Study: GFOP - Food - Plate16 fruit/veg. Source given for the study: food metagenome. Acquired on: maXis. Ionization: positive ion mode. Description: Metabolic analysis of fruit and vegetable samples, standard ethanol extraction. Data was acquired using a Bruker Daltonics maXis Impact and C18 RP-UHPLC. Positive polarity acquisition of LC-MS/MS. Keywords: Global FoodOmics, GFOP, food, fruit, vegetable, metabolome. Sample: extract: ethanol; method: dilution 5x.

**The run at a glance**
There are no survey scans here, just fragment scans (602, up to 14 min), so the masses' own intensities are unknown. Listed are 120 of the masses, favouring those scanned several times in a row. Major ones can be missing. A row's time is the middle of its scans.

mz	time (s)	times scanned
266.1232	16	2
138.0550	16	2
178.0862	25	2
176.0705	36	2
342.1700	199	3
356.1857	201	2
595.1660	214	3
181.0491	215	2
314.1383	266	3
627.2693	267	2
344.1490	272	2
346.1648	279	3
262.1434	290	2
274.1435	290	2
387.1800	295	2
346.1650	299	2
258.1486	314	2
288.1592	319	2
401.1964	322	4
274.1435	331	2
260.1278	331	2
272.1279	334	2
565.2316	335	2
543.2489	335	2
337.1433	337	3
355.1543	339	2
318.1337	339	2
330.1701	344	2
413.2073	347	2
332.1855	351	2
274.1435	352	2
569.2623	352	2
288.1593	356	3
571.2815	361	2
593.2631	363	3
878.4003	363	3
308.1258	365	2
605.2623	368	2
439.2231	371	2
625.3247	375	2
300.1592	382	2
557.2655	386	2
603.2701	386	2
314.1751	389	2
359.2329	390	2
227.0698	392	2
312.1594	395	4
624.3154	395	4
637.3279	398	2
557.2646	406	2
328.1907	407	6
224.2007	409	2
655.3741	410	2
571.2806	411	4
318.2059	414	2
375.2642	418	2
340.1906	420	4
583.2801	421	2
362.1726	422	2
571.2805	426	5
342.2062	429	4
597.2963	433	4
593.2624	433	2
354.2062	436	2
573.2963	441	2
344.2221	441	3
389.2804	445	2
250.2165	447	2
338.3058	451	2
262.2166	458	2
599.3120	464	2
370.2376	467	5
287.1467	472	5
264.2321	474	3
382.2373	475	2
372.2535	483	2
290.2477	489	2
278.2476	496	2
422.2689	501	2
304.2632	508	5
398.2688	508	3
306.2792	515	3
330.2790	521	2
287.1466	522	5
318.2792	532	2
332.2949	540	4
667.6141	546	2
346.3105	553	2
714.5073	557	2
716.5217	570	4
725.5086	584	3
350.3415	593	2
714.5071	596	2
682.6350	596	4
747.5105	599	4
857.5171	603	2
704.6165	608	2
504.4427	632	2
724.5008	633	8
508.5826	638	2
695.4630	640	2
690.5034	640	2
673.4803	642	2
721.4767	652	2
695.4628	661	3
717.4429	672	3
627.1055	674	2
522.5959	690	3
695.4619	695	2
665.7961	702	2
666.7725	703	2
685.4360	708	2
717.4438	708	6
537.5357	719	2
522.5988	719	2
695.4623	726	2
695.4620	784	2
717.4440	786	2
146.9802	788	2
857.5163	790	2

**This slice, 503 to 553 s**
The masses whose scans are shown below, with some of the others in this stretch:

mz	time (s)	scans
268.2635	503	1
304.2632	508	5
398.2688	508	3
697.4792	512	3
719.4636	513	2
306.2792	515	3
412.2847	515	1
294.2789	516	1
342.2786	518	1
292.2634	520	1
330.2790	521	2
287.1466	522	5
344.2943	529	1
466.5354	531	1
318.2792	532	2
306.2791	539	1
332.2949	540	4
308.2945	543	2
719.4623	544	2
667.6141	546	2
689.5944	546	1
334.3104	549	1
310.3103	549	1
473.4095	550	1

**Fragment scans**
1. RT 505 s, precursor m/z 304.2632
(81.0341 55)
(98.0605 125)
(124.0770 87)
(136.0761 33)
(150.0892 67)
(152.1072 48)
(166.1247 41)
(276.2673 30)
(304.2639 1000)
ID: Ion formula probably C20H34NO+. Confidence 0.81.
Fragment ions: 81.0341 C5H5O+; 98.0605 C5H8NO+; 136.0761 C8H10NO+ loss of C12H24; 152.1072 C9H14NO+ loss of C11H20; 276.2673 C19H34N+ loss of CO; 304.2639 C20H34NO+ (precursor)
Possible structures for C20H33NO [M+H]+ (probability): C=C1CCCC(C)(C)C1CCC1=CC(=O)N(CC(C)CC)C1 (17%); CC1CCC2C(C)(C)CCCC2(C)C1CCC1=CC(=O)NC1 (in silico) (3%); other (80%)

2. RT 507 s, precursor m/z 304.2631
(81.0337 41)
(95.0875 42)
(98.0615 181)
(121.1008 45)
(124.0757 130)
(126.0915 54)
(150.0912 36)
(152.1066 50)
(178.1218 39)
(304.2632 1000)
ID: Ion formula probably C20H34NO+. Confidence 0.70.
Fragment ions: 81.0337 C5H5O+; 121.1008 C9H13+ loss of C11H21NO; 124.0757 C7H10NO+ loss of C13H24; 126.0915 C7H12NO+ loss of C13H22; 150.0912 C9H12NO+ loss of C11H22; 152.1066 C9H14NO+ loss of C11H20; 178.1218 C11H16NO+ loss of C9H18; 304.2632 C20H34NO+ (precursor)

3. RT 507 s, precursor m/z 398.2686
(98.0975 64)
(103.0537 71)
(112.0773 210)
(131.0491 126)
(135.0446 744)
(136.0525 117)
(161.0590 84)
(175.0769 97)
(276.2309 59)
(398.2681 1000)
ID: Composition C25H36NO3+; not identified further. Confidence 0.99. Likely class: Benzodioxoles.
Fragment ions: 103.0537 C8H7+; 131.0491 C9H7O+; 135.0446 C8H7O2+; 136.0525 C8H8O2+•; 161.0590 C10H9O2+; 276.2309 C18H30NO+ loss of C7H6O2; 398.2681 C25H36NO3+ (precursor)

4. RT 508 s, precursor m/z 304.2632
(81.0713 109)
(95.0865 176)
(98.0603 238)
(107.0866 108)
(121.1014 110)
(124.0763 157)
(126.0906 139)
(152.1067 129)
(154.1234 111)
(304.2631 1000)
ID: Tentatively the lipid FA 16:3 amide of pyrrolidine (C20H33NO, [M+H]+). Confidence 0.53.
Fragment ions: 98.0603 C5H8NO+; 121.1014 C9H13+ loss of C11H21NO; 124.0763 C7H10NO+ loss of C13H24; 126.0906 C7H12NO+ loss of C13H22; 152.1067 C9H14NO+ loss of C11H20; 154.1234 C9H16NO+ loss of C11H18; 304.2631 C20H34NO+ (precursor)

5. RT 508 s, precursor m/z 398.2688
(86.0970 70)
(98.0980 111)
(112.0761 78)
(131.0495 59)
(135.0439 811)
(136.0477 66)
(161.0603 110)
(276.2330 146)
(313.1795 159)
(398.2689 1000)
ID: Tentatively O=C(C=CCCCCCCCCC=Cc1ccc2c(c1)OCO2)N1CCCCC1 or a related isomer (C25H35NO3, [M+H]+). Confidence 0.55. Likely class: Benzodioxoles.
Fragment ions: 86.0970 C5H12N+; 112.0761 C6H10NO+; 131.0495 C9H7O+; 135.0439 C8H7O2+; 161.0603 C10H9O2+; 276.2330 C18H30NO+ loss of C7H6O2; 313.1795 C20H25O3+ loss of C5H11N; 398.2689 C25H36NO3+ (precursor)

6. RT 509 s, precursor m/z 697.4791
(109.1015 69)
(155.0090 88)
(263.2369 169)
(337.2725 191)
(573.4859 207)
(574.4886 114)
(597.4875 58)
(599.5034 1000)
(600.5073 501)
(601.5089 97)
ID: Ion C39H70O8P+, likely [M+H]+ of C39H69O8P; structure open. Confidence 0.96. Likely class: Glycerophospholipids.
Fragment ions: 109.1015 C8H13+; 263.2369 C18H31O+; 337.2725 C21H37O3+; 573.4859 C37H65O4+ loss of C2H5O4P; 597.4875 C39H65O4+; 599.5034 C39H67O4+ loss of H3PO4

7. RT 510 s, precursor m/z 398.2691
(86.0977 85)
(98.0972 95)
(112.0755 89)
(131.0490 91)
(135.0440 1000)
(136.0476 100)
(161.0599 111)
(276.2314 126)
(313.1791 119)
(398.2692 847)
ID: Tentatively O=C(C=CCCCCCCCCC=Cc1ccc2c(c1)OCO2)N1CCCCC1 or a related isomer (C25H35NO3, [M+H]+). Confidence 0.56. Likely class: Benzodioxoles.
Fragment ions: 98.0972 C6H12N+; 112.0755 C6H10NO+; 131.0490 C9H7O+; 135.0440 C8H7O2+; 161.0599 C10H9O2+; 276.2314 C18H30NO+ loss of C7H6O2; 313.1791 C20H25O3+ loss of C5H11N; 398.2692 C25H36NO3+ (precursor)

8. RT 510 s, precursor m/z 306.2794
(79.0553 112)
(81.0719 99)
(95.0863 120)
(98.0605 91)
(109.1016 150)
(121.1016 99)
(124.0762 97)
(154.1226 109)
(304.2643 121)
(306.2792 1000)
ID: Tentatively the lipid FA 16:3 amide of isobutylamine (C20H35NO, [M+H]+). Confidence 0.51.
Fragment ions: 95.0863 C7H11+; 98.0605 C5H8NO+; 109.1016 C8H13+ loss of C12H23NO; 121.1016 C9H13+ loss of C11H23NO; 124.0762 C7H10NO+ loss of C13H26; 154.1226 C9H16NO+ loss of C11H20; 306.2792 C20H36NO+ (precursor)

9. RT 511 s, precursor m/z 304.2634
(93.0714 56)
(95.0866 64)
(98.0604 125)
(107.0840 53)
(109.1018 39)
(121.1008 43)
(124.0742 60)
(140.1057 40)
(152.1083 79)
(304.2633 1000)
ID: Ion formula probably C20H34NO+. A better scan would help confirm this.

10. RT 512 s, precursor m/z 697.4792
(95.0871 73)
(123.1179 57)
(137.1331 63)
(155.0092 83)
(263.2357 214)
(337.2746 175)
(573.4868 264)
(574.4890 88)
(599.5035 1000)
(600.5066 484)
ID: Ion C39H70O8P+, likely [M+H]+ of C39H69O8P; structure open. Confidence 0.95. Likely class: Glycerophospholipids.
Fragment ions: 137.1331 C10H17+; 263.2357 C18H31O+; 337.2746 C21H37O3+; 573.4868 C37H65O4+ loss of C2H5O4P; 599.5035 C39H67O4+ loss of H3PO4

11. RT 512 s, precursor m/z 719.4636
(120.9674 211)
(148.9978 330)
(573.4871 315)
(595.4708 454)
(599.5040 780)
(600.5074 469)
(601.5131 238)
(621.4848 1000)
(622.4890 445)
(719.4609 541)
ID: Ion C39H69NaO8P+, likely [M+Na]+ of C39H69O8P; structure open. Confidence 0.93. Likely class: Glycerophospholipids.
Fragment ions: 148.9978 C2H7NaO4P+; 595.4708 C37H64NaO4+ loss of C2H5O4P; 621.4848 C39H66NaO4+ loss of H3PO4; 719.4609 C39H69NaO8P+ (precursor)

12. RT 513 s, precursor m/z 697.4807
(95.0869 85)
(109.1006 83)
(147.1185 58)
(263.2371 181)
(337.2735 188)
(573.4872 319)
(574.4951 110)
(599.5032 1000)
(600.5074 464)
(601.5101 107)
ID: Ion C39H70O8P+, likely [M+H]+ of C39H69O8P; structure open. Confidence 0.95. Likely class: Glycerophospholipids.
Fragment ions: 109.1006 C8H13+; 263.2371 C18H31O+; 337.2735 C21H37O3+; 573.4872 C37H65O4+ loss of C2H5O4P; 574.4951 C37H66O4+•; 599.5032 C39H67O4+ loss of H3PO4

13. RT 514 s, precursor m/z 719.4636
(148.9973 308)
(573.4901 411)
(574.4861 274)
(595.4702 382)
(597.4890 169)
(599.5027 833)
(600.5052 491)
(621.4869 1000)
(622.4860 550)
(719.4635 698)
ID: Ion C39H69NaO8P+, likely [M+Na]+ of C39H69O8P; structure open. Confidence 0.93. Likely class: Glycerophospholipids.
Fragment ions: 148.9973 C2H7NaO4P+; 573.4901 C37H65O4+ loss of C2H4NaO4P; 595.4702 C37H64NaO4+ loss of C2H5O4P; 599.5027 C37H68NaO4+ loss of C2HO4P; 621.4869 C39H66NaO4+ loss of H3PO4; 719.4635 C39H69NaO8P+ (precursor)

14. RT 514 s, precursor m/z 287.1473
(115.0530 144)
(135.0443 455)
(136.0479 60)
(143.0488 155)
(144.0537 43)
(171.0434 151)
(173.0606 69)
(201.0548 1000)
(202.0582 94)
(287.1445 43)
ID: Ion formula probably C17H20NO3+. What was isolated is the M+1 isotope of that ion. Confidence 0.64.

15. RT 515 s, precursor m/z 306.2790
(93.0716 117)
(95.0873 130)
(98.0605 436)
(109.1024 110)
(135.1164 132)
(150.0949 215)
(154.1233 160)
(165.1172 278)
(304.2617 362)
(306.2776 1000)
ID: Composition C20H36NO+; not identified further. A better scan would help confirm this.

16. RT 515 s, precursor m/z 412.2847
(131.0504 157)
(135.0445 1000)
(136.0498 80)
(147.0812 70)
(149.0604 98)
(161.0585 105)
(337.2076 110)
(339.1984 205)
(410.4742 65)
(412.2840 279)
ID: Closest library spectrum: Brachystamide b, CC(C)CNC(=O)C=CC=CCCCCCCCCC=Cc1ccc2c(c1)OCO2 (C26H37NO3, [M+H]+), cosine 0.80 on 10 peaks; too weak to name it.

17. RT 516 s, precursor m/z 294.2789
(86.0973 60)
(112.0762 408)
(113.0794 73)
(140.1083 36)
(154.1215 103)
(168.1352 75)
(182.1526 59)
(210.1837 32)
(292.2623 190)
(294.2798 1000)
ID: Tentative formulas, best first: C19H36NO+, score 0.65. Top candidate: [M+H]+ of C19H35NO. Assuming C19H36NO+: peaks explained: 112.0762 C6H10NO+, 86.0973 C5H12N+.

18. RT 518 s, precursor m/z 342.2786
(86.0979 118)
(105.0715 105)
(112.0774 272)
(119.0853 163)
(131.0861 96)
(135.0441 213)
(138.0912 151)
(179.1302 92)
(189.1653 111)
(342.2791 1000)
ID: By mass alone: 138.0912 C8H12NO+, 131.0861 C10H11+, 119.0853 C9H11+.

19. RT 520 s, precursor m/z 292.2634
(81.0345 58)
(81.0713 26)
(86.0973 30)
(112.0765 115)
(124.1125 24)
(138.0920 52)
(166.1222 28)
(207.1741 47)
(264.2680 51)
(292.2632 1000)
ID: Likely the lipid FA 14:2 amide of piperidine (C19H33NO, [M+H]+). Confidence 0.71.
Fragment ions: 81.0345 C5H5O+; 86.0973 C5H12N+; 112.0765 C6H10NO+ loss of C13H24; 124.1125 C8H14N+ loss of C11H20O; 138.0920 C8H12NO+ loss of C11H22; 166.1222 C10H16NO+ loss of C9H18; 207.1741 C14H23O+ loss of C5H11N; 264.2680 C18H34N+ loss of CO; 292.2632 C19H34NO+ (precursor)

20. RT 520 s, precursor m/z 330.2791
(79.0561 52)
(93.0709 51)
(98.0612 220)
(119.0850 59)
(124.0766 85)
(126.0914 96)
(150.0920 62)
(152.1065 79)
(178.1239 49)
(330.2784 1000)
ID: Composition C22H36NO+; not identified further. Confidence 0.98.
Fragment ions: 119.0850 C9H11+; 124.0766 C7H10NO+; 126.0914 C7H12NO+; 150.0920 C9H12NO+ loss of C13H24; 152.1065 C9H14NO+ loss of C13H22; 330.2784 C22H36NO+ (precursor)

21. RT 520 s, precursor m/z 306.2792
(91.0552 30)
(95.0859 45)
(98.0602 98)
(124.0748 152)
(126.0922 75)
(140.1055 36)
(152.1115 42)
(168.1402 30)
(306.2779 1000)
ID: Tentatively the lipid FA 16:3 amide of isobutylamine (C20H35NO, [M+H]+). A better scan would help confirm this. Confidence 0.64.
Fragment ions: 91.0552 C7H7+; 95.0859 C7H11+; 98.0602 C5H8NO+; 124.0748 C7H10NO+ loss of C13H26; 126.0922 C7H12NO+ loss of C13H24; 306.2779 C20H36NO+ (precursor)

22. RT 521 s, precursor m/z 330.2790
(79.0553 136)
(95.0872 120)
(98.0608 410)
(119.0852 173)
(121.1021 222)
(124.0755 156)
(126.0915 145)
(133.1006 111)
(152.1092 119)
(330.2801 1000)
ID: Tentatively the lipid FA 18:4 amide of pyrrolidine (C22H35NO, [M+H]+). Confidence 0.79.
Fragment ions: 98.0608 C5H8NO+; 119.0852 C9H11+; 124.0755 C7H10NO+; 126.0915 C7H12NO+; 133.1006 C10H13+ loss of C12H23NO; 330.2801 C22H36NO+ (precursor)

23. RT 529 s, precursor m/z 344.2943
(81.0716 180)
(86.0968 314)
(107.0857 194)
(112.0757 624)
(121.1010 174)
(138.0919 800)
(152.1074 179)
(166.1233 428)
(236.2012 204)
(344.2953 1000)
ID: Likely the lipid FA 18:4 amide of piperidine (C23H37NO, [M+H]+). Confidence 0.71.
Fragment ions: 86.0968 C5H12N+; 107.0857 C8H11+; 112.0757 C6H10NO+; 121.1010 C9H13+; 138.0919 C8H12NO+; 152.1074 C9H14NO+ loss of C14H24; 166.1233 C10H16NO+ loss of C13H22; 236.2012 C15H26NO+ loss of C8H12; 344.2953 C23H38NO+ (precursor)

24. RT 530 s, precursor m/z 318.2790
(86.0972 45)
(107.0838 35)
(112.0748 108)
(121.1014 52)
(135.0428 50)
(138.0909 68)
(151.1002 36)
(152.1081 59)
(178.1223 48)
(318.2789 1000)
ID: Ion formula probably C21H36NO+. A better scan would help confirm this. Confidence 0.85.
Fragment ions: 86.0972 C5H12N+; 112.0748 C6H10NO+; 121.1014 C9H13+ loss of C12H23NO; 138.0909 C8H12NO+ loss of C13H24; 178.1223 C11H16NO+ loss of C10H20; 318.2789 C21H36NO+ (precursor)

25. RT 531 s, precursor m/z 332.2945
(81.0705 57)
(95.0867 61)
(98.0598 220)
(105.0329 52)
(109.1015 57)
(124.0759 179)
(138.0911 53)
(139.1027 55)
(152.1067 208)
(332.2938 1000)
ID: Ion formula probably C22H38NO+. Confidence 0.69.
Fragment ions: 81.0705 C6H9+; 98.0598 C5H8NO+; 105.0329 C7H5O+; 109.1015 C8H13+; 124.0759 C7H10NO+; 138.0911 C8H12NO+ loss of C14H26; 152.1067 C9H14NO+ loss of C13H24; 332.2938 C22H38NO+ (precursor)

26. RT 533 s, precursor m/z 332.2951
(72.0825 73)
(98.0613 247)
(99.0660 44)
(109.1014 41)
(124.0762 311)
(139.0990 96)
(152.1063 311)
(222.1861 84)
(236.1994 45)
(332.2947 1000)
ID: Ion formula probably C22H38NO+. Confidence 0.69.
Fragment ions: 109.1014 C8H13+; 124.0762 C7H10NO+; 152.1063 C9H14NO+ loss of C13H24; 222.1861 C14H24NO+ loss of C8H14; 332.2947 C22H38NO+ (precursor)

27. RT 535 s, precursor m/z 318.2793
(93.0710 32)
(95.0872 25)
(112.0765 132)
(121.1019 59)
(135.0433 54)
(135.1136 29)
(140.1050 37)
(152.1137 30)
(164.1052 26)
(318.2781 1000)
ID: Ion formula probably C21H36NO+.

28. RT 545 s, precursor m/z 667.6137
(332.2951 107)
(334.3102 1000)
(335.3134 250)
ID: Tentatively the lipid FA 18:3 amide of isobutylamine (C22H39NO, [2M+H]+). This ion alone may not settle the call. Confidence 0.60.
Fragment ions: 332.2951 C22H38NO+; 334.3102 C22H40NO+

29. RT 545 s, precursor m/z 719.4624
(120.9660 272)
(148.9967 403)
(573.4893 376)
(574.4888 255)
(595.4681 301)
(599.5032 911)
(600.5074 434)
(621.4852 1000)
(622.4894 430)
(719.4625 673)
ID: Ion C39H69NaO8P+, likely [M+Na]+ of C39H69O8P; structure open. Confidence 0.92. Likely class: Glycerophospholipids.
Fragment ions: 148.9967 C2H7NaO4P+; 573.4893 C37H65O4+ loss of C2H4NaO4P; 595.4681 C37H64NaO4+ loss of C2H5O4P; 599.5032 C37H68NaO4+ loss of C2HO4P; 621.4852 C39H66NaO4+ loss of H3PO4; 719.4625 C39H69NaO8P+ (precursor)

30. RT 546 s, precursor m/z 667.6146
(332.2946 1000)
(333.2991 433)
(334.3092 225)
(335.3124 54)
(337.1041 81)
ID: Tentatively the lipid FA 18:3 amide of isobutylamine (C22H39NO, [2M+H]+). This ion alone may not settle the call. Confidence 0.54.
Fragment ions: 332.2946 C22H38NO+; 334.3092 C22H40NO+

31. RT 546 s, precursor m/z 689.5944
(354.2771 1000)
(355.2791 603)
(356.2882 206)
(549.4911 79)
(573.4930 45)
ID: Appears at about the same time as scan 28, and together they fit one molecule, C22H39NO, as [2M+H]+ there and [2M+Na]+ here. Tentatively the lipid FA 18:3 amide of isobutylamine (C22H39NO, [2M+Na]+). This ion alone may not settle the call. Confidence 0.64.
Fragment ions: 354.2771 C22H37NNaO+

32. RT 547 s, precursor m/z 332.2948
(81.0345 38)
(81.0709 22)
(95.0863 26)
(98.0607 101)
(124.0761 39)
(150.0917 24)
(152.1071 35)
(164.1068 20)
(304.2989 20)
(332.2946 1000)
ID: Likely the lipid FA 18:3 amide of pyrrolidine (C22H37NO, [M+H]+). Confidence 0.74.
Fragment ions: 81.0345 C5H5O+; 95.0863 C7H11+; 98.0607 C5H8NO+; 124.0761 C7H10NO+; 150.0917 C9H12NO+ loss of C13H26; 152.1071 C9H14NO+ loss of C13H24; 164.1068 C10H14NO+ loss of C12H24; 304.2989 C21H38N+ loss of CO; 332.2946 C22H38NO+ (precursor)

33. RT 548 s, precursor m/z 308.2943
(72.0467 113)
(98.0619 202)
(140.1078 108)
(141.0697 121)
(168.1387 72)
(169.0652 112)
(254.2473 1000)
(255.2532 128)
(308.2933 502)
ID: Ion formula probably C20H38NO+. Confidence 0.71.
Fragment ions: 140.1078 C8H14NO+ loss of C12H24; 168.1387 C10H18NO+ loss of C10H20; 254.2473 C16H32NO+ loss of C4H6; 308.2933 C20H38NO+ (precursor)

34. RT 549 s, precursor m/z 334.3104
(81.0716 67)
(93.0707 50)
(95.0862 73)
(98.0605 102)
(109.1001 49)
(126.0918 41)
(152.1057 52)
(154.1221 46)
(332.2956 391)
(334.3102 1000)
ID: Comes out with scan 28, and the two masses fit one molecule, C22H39NO, as [2M+H]+ there and [M+H]+ here. The ion is then C22H40NO+.

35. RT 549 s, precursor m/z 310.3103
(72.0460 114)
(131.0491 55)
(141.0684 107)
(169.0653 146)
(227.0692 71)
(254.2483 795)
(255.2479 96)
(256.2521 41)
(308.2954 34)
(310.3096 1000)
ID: Ion C20H40NO+, likely [M+H]+ of C20H39NO; structure open. Confidence 0.84.
Fragment ions: 254.2483 C16H32NO+ loss of C4H8; 310.3096 C20H40NO+ (precursor)

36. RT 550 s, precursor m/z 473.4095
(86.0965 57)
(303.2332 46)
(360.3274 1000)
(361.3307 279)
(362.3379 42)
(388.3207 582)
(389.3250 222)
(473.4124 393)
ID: Tentative formulas, best first: C30H53N2O2+, score 0.77. Top candidate: [M+H]+ of C30H52N2O2. Assuming C30H53N2O2+: fragments: 388.3207 C25H42NO2+, 360.3274 C24H42NO+, 303.2332 C20H31O2+, 86.0965 C5H12N+.

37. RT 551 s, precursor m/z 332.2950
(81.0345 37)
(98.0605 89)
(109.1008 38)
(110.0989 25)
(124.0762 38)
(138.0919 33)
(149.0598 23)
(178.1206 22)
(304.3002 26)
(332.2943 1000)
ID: Likely the lipid FA 18:3 amide of pyrrolidine (C22H37NO, [M+H]+). Confidence 0.72.
Fragment ions: 98.0605 C5H8NO+; 109.1008 C8H13+; 124.0762 C7H10NO+; 138.0919 C8H12NO+ loss of C14H26; 304.3002 C21H38N+ loss of CO; 332.2943 C22H38NO+ (precursor)

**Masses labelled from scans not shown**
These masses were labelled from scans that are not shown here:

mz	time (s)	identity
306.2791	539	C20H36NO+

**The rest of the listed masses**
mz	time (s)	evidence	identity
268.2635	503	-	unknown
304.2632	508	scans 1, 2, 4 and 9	tentatively FA 16:3 amide of pyrrolidine, C20H33NO [M+H]+
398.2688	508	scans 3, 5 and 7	tentatively O=C(C=CCCCCCCCCC=Cc1ccc2c(c1)OCO2)N1CCCCC1 or an isomer, C25H35NO3 [M+H]+
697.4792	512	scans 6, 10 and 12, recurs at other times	probably C39H69O8P [M+H]+ (perhaps background, or a peak's tail)
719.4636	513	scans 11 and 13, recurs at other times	probably C39H69O8P [M+Na]+ (perhaps background, or a peak's tail)
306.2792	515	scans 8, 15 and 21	tentatively FA 16:3 amide of isobutylamine, C20H35NO [M+H]+
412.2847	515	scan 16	unknown
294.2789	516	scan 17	unknown
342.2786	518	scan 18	unknown
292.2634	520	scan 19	likely FA 14:2 amide of piperidine, C19H33NO [M+H]+
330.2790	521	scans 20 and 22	tentatively FA 18:4 amide of pyrrolidine, C22H35NO [M+H]+
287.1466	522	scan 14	perhaps an isotope peak of C17H20NO3+
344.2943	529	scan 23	likely FA 18:4 amide of piperidine, C23H37NO [M+H]+
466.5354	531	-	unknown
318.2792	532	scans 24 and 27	tentatively C21H36NO+
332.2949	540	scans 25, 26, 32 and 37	likely FA 18:3 amide of pyrrolidine, C22H37NO [M+H]+
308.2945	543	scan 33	tentatively C20H38NO+
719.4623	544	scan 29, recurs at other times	probably C39H69O8P [M+Na]+ (perhaps background, or a peak's tail)
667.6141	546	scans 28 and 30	tentatively FA 18:3 amide of isobutylamine, C22H39NO [2M+H]+
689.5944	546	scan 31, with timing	probably [2M+Na]+ of the molecule that gives 667.6141 (tentatively FA 18:3 amide of isobutylamine)
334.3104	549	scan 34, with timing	probably [M+H]+ of the molecule that gives 667.6141 (tentatively FA 18:3 amide of isobutylamine)
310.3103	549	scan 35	probably C20H39NO [M+H]+
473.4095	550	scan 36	unknown

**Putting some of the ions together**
- At 546 s, 3 masses probably come from one molecule, tentatively FA 18:3 amide of isobutylamine (C22H39NO): 667.6141 [2M+H]+, 334.3104 [M+H]+ and 689.5944 [2M+Na]+.